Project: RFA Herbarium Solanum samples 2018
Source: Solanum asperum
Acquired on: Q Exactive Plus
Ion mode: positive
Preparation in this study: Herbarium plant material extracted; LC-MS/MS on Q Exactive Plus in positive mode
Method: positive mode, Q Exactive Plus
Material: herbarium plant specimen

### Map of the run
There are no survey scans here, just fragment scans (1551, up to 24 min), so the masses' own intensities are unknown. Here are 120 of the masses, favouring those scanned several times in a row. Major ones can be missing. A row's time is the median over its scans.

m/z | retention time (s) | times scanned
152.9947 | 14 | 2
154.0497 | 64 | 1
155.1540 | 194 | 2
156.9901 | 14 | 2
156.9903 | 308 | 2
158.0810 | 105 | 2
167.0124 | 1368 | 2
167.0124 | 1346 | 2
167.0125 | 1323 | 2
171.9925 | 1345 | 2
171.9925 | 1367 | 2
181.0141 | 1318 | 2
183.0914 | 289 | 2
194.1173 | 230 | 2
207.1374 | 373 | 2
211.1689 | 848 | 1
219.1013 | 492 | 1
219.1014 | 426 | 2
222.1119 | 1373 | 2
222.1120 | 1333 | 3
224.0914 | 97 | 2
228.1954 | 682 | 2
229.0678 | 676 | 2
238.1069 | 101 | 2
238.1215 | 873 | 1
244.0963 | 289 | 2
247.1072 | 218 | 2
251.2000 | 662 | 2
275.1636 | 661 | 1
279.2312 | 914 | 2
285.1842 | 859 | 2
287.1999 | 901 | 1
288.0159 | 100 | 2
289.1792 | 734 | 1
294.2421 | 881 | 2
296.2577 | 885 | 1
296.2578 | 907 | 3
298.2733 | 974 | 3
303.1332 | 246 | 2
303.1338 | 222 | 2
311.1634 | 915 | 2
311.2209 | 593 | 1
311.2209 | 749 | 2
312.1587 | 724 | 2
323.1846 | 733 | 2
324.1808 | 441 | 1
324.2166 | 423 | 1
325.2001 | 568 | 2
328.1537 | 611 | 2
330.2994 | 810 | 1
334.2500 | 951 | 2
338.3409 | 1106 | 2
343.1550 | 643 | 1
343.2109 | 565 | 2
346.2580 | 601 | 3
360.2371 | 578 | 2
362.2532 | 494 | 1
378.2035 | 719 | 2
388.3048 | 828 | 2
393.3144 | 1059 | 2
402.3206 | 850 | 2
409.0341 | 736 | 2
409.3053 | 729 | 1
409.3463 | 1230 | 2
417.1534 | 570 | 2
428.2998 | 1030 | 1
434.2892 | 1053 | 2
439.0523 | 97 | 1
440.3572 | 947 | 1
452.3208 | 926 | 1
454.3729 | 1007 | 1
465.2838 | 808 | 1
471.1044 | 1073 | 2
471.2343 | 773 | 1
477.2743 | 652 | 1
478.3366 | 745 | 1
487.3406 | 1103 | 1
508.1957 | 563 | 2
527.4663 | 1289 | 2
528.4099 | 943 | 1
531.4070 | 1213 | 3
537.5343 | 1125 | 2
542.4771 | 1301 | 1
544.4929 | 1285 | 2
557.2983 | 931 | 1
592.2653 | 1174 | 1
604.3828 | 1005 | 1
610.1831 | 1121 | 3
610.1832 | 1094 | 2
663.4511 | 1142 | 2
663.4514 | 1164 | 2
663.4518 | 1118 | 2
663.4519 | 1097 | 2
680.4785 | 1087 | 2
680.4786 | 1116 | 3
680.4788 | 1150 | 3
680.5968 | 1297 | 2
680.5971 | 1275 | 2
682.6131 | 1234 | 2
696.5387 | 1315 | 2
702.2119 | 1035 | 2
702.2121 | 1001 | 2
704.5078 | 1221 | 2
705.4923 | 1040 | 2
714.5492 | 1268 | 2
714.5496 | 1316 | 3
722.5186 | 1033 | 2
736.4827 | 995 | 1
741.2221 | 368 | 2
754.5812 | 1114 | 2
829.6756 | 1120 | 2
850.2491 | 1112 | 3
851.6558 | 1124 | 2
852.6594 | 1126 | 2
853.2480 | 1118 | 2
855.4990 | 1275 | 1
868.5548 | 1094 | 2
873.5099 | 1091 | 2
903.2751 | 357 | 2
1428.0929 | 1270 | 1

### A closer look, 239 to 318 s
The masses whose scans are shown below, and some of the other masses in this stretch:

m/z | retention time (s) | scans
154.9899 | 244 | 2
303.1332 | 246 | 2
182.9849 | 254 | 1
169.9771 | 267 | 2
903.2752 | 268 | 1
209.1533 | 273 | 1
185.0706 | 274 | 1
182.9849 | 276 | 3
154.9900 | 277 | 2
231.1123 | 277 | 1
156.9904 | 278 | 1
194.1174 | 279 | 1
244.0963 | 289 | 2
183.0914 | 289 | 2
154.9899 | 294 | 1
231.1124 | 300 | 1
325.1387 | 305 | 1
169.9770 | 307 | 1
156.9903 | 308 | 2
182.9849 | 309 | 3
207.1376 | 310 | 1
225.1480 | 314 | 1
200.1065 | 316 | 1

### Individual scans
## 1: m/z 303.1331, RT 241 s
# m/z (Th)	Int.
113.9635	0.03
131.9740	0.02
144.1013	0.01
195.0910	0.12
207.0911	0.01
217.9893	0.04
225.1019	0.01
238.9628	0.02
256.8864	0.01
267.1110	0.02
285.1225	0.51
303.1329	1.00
Composition C16H19N2O4+; not identified further. Confidence 0.99.
Assigned peaks:
  m/z 195.0910 C13H11N2+
  m/z 285.1225 C16H17N2O3+ (loss of H2O)
  m/z 303.1329 C16H19N2O4+ (precursor)
Structure candidates for C16H18N2O4 [M+H]+, most likely first:
  Aspergillspin B, OCC(O)C(O)CC(O)c1nccc2c1[nH]c1ccccc12, p=0.39
  something else, p=0.61

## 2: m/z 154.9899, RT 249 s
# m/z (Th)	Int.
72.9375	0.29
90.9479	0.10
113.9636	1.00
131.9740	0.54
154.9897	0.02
Likely inorganic or metal-containing ion. Confidence 0.80.

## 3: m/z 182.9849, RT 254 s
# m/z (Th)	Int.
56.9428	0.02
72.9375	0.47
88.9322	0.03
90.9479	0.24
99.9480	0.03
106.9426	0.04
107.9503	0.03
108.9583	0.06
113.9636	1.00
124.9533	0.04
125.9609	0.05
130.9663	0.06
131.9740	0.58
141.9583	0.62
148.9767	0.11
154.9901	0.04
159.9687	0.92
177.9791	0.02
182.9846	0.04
Likely inorganic or metal-containing ion. Confidence 0.80.

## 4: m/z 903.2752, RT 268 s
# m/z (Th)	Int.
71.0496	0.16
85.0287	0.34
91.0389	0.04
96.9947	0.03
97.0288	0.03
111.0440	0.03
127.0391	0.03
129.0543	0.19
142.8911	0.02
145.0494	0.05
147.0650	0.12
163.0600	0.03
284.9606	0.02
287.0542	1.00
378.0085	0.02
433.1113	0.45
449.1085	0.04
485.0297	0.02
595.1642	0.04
C39H51O24+; most likely C39H50O24 as [M+H]+. No structure assigned. Confidence 0.98. Class: Flavonoids.
Assigned peaks:
  m/z 71.0496 C4H7O+
  m/z 85.0287 C4H5O2+
  m/z 91.0389 C3H7O3+
  m/z 129.0543 C6H9O3+
  m/z 145.0494 C6H9O4+
  m/z 147.0650 C6H11O4+
  m/z 287.0542 C15H11O6+
  m/z 433.1113 C21H21O10+
  m/z 595.1642 C27H31O15+
Structure candidates for C39H50O24 [M+H]+, most likely first:
  CC1OC(Oc2c(-c3ccc(O)cc3)oc3cc(OC4OC(C)C(O)C(O)C4OC4OC(CO)C(O)C(O)C4OC4OC(CO)C(O)C(O)C4O)cc(O)c3c2=O)C(O)C(O)C1O, p=0.13
  CC1OC(OCC2OC(OC3C(Oc4c(-c5ccc(O)cc5)oc5cc(OC6OC(C)C(O)C(O)C6O)cc(O)c5c4=O)OC(CO)C(O)C3O)C(O)C(O)C2O)C(O)C(O)C1O, p=0.08
  CC1OC(OC2C(O)C(C)OC(Oc3cc(O)c4c(=O)c(OC5OC(COC6OC(CO)C(O)C(O)C6O)C(O)C(O)C5O)c(-c5ccc(O)cc5)oc4c3)C2O)C(O)C(O)C1O, p=0.07
  CC1OC(Oc2cc(O)c3c(=O)c(OC4OC(C)C(OC5OC(CO)C(O)C(O)C5O)C(O)C4O)c(-c4ccc(O)cc4)oc3c2)C(O)C(O)C1OC1OC(CO)C(O)C(O)C1O, p=0.04
  something else, p=0.68

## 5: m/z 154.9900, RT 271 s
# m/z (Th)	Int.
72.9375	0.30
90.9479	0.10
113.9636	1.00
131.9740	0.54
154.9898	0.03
Likely inorganic or metal-containing ion. Confidence 0.80.

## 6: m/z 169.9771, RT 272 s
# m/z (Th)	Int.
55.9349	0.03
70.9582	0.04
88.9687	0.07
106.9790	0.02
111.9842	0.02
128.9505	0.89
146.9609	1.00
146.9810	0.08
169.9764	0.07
Likely inorganic or metal-containing ion. Confidence 0.80.

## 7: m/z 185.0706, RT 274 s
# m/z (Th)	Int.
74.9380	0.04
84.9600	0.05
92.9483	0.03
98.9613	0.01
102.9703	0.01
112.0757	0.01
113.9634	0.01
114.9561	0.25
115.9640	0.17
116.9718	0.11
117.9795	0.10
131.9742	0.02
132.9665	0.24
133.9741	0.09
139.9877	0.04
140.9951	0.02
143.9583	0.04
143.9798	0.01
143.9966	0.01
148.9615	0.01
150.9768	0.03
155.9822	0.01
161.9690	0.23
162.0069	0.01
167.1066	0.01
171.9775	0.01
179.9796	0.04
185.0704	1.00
Best ion formula, uncertain: C11H9N2O+. Possibly formed in the source. Some main peaks are unassigned, so the spectrum may be mixed.

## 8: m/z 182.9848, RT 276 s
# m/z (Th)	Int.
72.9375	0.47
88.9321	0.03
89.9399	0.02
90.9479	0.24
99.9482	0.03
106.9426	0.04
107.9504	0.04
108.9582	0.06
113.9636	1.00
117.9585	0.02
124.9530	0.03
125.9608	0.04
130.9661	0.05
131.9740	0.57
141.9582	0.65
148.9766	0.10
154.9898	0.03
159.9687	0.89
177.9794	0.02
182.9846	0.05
Likely inorganic or metal-containing ion. Confidence 0.80.

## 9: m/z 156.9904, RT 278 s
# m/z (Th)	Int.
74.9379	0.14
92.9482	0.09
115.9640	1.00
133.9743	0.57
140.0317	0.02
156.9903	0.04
Likely inorganic or metal-containing ion. Confidence 0.80.

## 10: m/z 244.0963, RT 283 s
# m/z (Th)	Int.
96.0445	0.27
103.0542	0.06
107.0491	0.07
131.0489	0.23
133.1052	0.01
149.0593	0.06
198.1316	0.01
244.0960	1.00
Composition C14H14NO3+; not identified further. Confidence 0.94. Class: Phenylpropanoic acids.
Assigned peaks:
  m/z 96.0445 C5H6NO+
  m/z 103.0542 C8H7+
  m/z 107.0491 C7H7O+
  m/z 131.0489 C9H7O+
  m/z 149.0593 C9H9O2+ (loss of C5H5NO)
  m/z 244.0960 C14H14NO3+ (precursor)

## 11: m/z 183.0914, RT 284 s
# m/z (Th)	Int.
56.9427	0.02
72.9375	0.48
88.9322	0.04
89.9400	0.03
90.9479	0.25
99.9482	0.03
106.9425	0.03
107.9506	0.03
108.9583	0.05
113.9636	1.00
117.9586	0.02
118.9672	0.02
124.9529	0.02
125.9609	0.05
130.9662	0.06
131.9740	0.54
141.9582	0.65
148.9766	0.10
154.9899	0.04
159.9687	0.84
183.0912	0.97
Likely inorganic or metal-containing ion. Confidence 0.80.

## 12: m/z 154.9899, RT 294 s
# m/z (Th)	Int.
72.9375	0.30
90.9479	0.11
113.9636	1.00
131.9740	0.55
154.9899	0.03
Likely inorganic or metal-containing ion. Confidence 0.80.

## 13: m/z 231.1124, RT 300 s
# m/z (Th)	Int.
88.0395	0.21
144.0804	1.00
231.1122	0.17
C13H15N2O2+; most likely C13H14N2O2 as [M+H]+. No structure assigned. Confidence 0.93.
Assigned peaks:
  m/z 88.0395 C3H6NO2+
  m/z 144.0804 C10H10N+ (loss of C3H5NO2)
  m/z 231.1122 C13H15N2O2+ (precursor)

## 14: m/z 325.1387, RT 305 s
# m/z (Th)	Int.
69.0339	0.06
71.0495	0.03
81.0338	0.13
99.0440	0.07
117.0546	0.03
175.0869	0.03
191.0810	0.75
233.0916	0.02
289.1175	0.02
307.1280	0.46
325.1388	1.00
[M+H]+ of C15H20N2O6, probably Quinoxalinedione + 2Methyl +, Cc1cc2[nH]c(=O)c(=O)n(CC(O)C(O)C(O)CO)c2cc1C. Confidence 0.84. Class: Diazanaphthalenes.
Assigned peaks:
  m/z 69.0339 C4H5O+
  m/z 71.0495 C4H7O+
  m/z 81.0338 C5H5O+
  m/z 99.0440 C5H7O2+
  m/z 175.0869 C10H11N2O+
  m/z 191.0810 C10H11N2O2+
  m/z 307.1280 C15H19N2O5+ (loss of H2O)
  m/z 325.1388 C15H21N2O6+ (precursor)
Structure candidates for C15H20N2O6 [M+H]+, most likely first:
  Quinoxalinedione + 2Methyl +, Cc1cc2[nH]c(=O)c(=O)n(CC(O)C(O)C(O)CO)c2cc1C, p=0.84
  something else, p=0.16

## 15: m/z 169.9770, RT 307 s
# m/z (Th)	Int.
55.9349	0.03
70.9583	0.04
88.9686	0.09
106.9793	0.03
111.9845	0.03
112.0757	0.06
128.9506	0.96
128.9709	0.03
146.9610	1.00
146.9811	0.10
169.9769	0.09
Likely inorganic or metal-containing ion. Confidence 0.80.

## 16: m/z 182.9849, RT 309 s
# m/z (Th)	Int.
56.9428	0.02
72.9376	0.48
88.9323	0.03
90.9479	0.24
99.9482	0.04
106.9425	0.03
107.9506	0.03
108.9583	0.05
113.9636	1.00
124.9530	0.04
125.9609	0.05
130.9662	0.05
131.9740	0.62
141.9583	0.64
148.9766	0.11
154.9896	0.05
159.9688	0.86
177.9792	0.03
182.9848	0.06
Likely inorganic or metal-containing ion. Confidence 0.80.

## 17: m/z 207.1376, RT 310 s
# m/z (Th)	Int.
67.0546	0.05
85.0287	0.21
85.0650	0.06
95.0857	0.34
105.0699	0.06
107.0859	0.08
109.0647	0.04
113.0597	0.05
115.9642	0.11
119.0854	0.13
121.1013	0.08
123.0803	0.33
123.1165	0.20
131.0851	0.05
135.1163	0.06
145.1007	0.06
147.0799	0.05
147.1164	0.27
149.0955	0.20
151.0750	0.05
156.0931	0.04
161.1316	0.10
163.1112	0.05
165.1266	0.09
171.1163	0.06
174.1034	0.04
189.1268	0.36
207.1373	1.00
Composition C13H19O2+; not identified further. Confidence 1.00.
Assigned peaks:
  m/z 67.0546 C5H7+
  m/z 85.0287 C4H5O2+
  m/z 85.0650 C5H9O+
  m/z 95.0857 C7H11+
  m/z 105.0699 C8H9+
  m/z 107.0859 C8H11+
  m/z 109.0647 C7H9O+ (loss of C6H10O)
  m/z 113.0597 C6H9O2+ (loss of C7H10)
  m/z 119.0854 C9H11+ (loss of C4H8O2)
  m/z 121.1013 C9H13+ (loss of C4H6O2)
  m/z 123.0803 C8H11O+ (loss of C5H8O)
  m/z 123.1165 C9H15+ (loss of C4H4O2)
  m/z 131.0851 C10H11+ (loss of C3H8O2)
  m/z 135.1163 C10H15+ (loss of C3H4O2)
  m/z 145.1007 C11H13+ (loss of C2H6O2)
  m/z 147.0799 C10H11O+ (loss of C3H8O)
  m/z 147.1164 C11H15+ (loss of C2H4O2)
  m/z 149.0955 C10H13O+ (loss of C3H6O)
  m/z 151.0750 C9H11O2+ (loss of C4H8)
  m/z 156.0931 C12H12+•
  m/z 161.1316 C12H17+ (loss of CH2O2)
  m/z 163.1112 C11H15O+ (loss of C2H4O)
  m/z 165.1266 C11H17O+ (loss of C2H2O)
  m/z 171.1163 C13H15+ (loss of 2 H2O)
  m/z 174.1034 C12H14O+•
  m/z 189.1268 C13H17O+ (loss of H2O)
  m/z 207.1373 C13H19O2+ (precursor)

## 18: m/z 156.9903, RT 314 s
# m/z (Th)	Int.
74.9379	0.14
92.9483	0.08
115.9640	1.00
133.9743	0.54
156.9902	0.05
Likely inorganic or metal-containing ion. Confidence 0.80.

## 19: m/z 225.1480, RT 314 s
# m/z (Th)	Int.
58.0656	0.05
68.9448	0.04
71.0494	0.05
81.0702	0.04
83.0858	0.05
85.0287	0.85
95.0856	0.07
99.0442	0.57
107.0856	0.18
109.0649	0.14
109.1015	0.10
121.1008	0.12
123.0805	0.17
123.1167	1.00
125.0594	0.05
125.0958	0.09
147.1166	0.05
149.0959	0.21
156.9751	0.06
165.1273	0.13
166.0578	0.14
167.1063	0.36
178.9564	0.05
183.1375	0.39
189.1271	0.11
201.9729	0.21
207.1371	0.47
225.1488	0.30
Composition C13H21O3+; not identified further. Confidence 1.00.
Assigned peaks:
  m/z 71.0494 C4H7O+
  m/z 81.0702 C6H9+
  m/z 83.0858 C6H11+
  m/z 85.0287 C4H5O2+
  m/z 95.0856 C7H11+
  m/z 99.0442 C5H7O2+
  m/z 107.0856 C8H11+
  m/z 109.0649 C7H9O+
  m/z 109.1015 C8H13+
  m/z 121.1008 C9H13+
  m/z 123.0805 C8H11O+
  m/z 123.1167 C9H15+
  m/z 125.0594 C7H9O2+
  m/z 125.0958 C8H13O+
  m/z 147.1166 C11H15+ (loss of C2H6O3)
  m/z 149.0959 C10H13O+ (loss of C3H8O2)
  m/z 165.1273 C11H17O+ (loss of C2H4O2)
  m/z 167.1063 C10H15O2+ (loss of C3H6O)
  m/z 183.1375 C11H19O2+ (loss of C2H2O)
  m/z 189.1271 C13H17O+ (loss of 2 H2O)
  m/z 207.1371 C13H19O2+ (loss of H2O)
  m/z 225.1488 C13H21O3+ (precursor)

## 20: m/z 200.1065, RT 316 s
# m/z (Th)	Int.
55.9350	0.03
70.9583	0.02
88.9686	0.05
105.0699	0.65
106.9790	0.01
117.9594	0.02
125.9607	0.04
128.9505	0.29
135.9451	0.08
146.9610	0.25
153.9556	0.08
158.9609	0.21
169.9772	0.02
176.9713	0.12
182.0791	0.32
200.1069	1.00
Best ion formula, uncertain: C13H14NO+.

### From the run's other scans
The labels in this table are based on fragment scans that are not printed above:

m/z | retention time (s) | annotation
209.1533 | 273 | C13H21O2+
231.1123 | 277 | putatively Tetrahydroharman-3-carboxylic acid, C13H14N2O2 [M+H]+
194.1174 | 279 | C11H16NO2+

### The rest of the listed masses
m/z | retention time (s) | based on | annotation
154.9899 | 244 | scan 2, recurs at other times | probably an inorganic or metal-containing ion (perhaps background, or a peak's tail)
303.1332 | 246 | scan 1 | C16H19N2O4+
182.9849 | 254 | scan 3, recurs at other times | probably an inorganic or metal-containing ion (perhaps background, or a peak's tail)
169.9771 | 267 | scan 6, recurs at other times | probably an inorganic or metal-containing ion (perhaps background, or a peak's tail)
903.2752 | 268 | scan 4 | probably C39H50O24 [M+H]+
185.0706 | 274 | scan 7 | tentatively C11H9N2O+ (the spectrum may be mixed)
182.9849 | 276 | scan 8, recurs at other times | probably an inorganic or metal-containing ion (perhaps background, or a peak's tail)
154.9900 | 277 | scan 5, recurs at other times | probably an inorganic or metal-containing ion (perhaps background, or a peak's tail)
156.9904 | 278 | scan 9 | probably an inorganic or metal-containing ion
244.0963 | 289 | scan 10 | C14H14NO3+
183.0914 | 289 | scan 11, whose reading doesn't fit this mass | no label
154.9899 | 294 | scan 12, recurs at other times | probably an inorganic or metal-containing ion (perhaps background, or a peak's tail)
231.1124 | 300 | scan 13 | probably C13H14N2O2 [M+H]+
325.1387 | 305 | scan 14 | likely Quinoxalinedione + 2Methyl +, C15H20N2O6 [M+H]+
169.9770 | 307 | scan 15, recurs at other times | probably an inorganic or metal-containing ion (perhaps background, or a peak's tail)
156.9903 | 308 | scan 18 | probably an inorganic or metal-containing ion
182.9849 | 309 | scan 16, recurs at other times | probably an inorganic or metal-containing ion (perhaps background, or a peak's tail)
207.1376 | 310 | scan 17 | C13H19O2+
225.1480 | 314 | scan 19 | C13H21O3+
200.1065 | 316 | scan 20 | tentatively C13H14NO+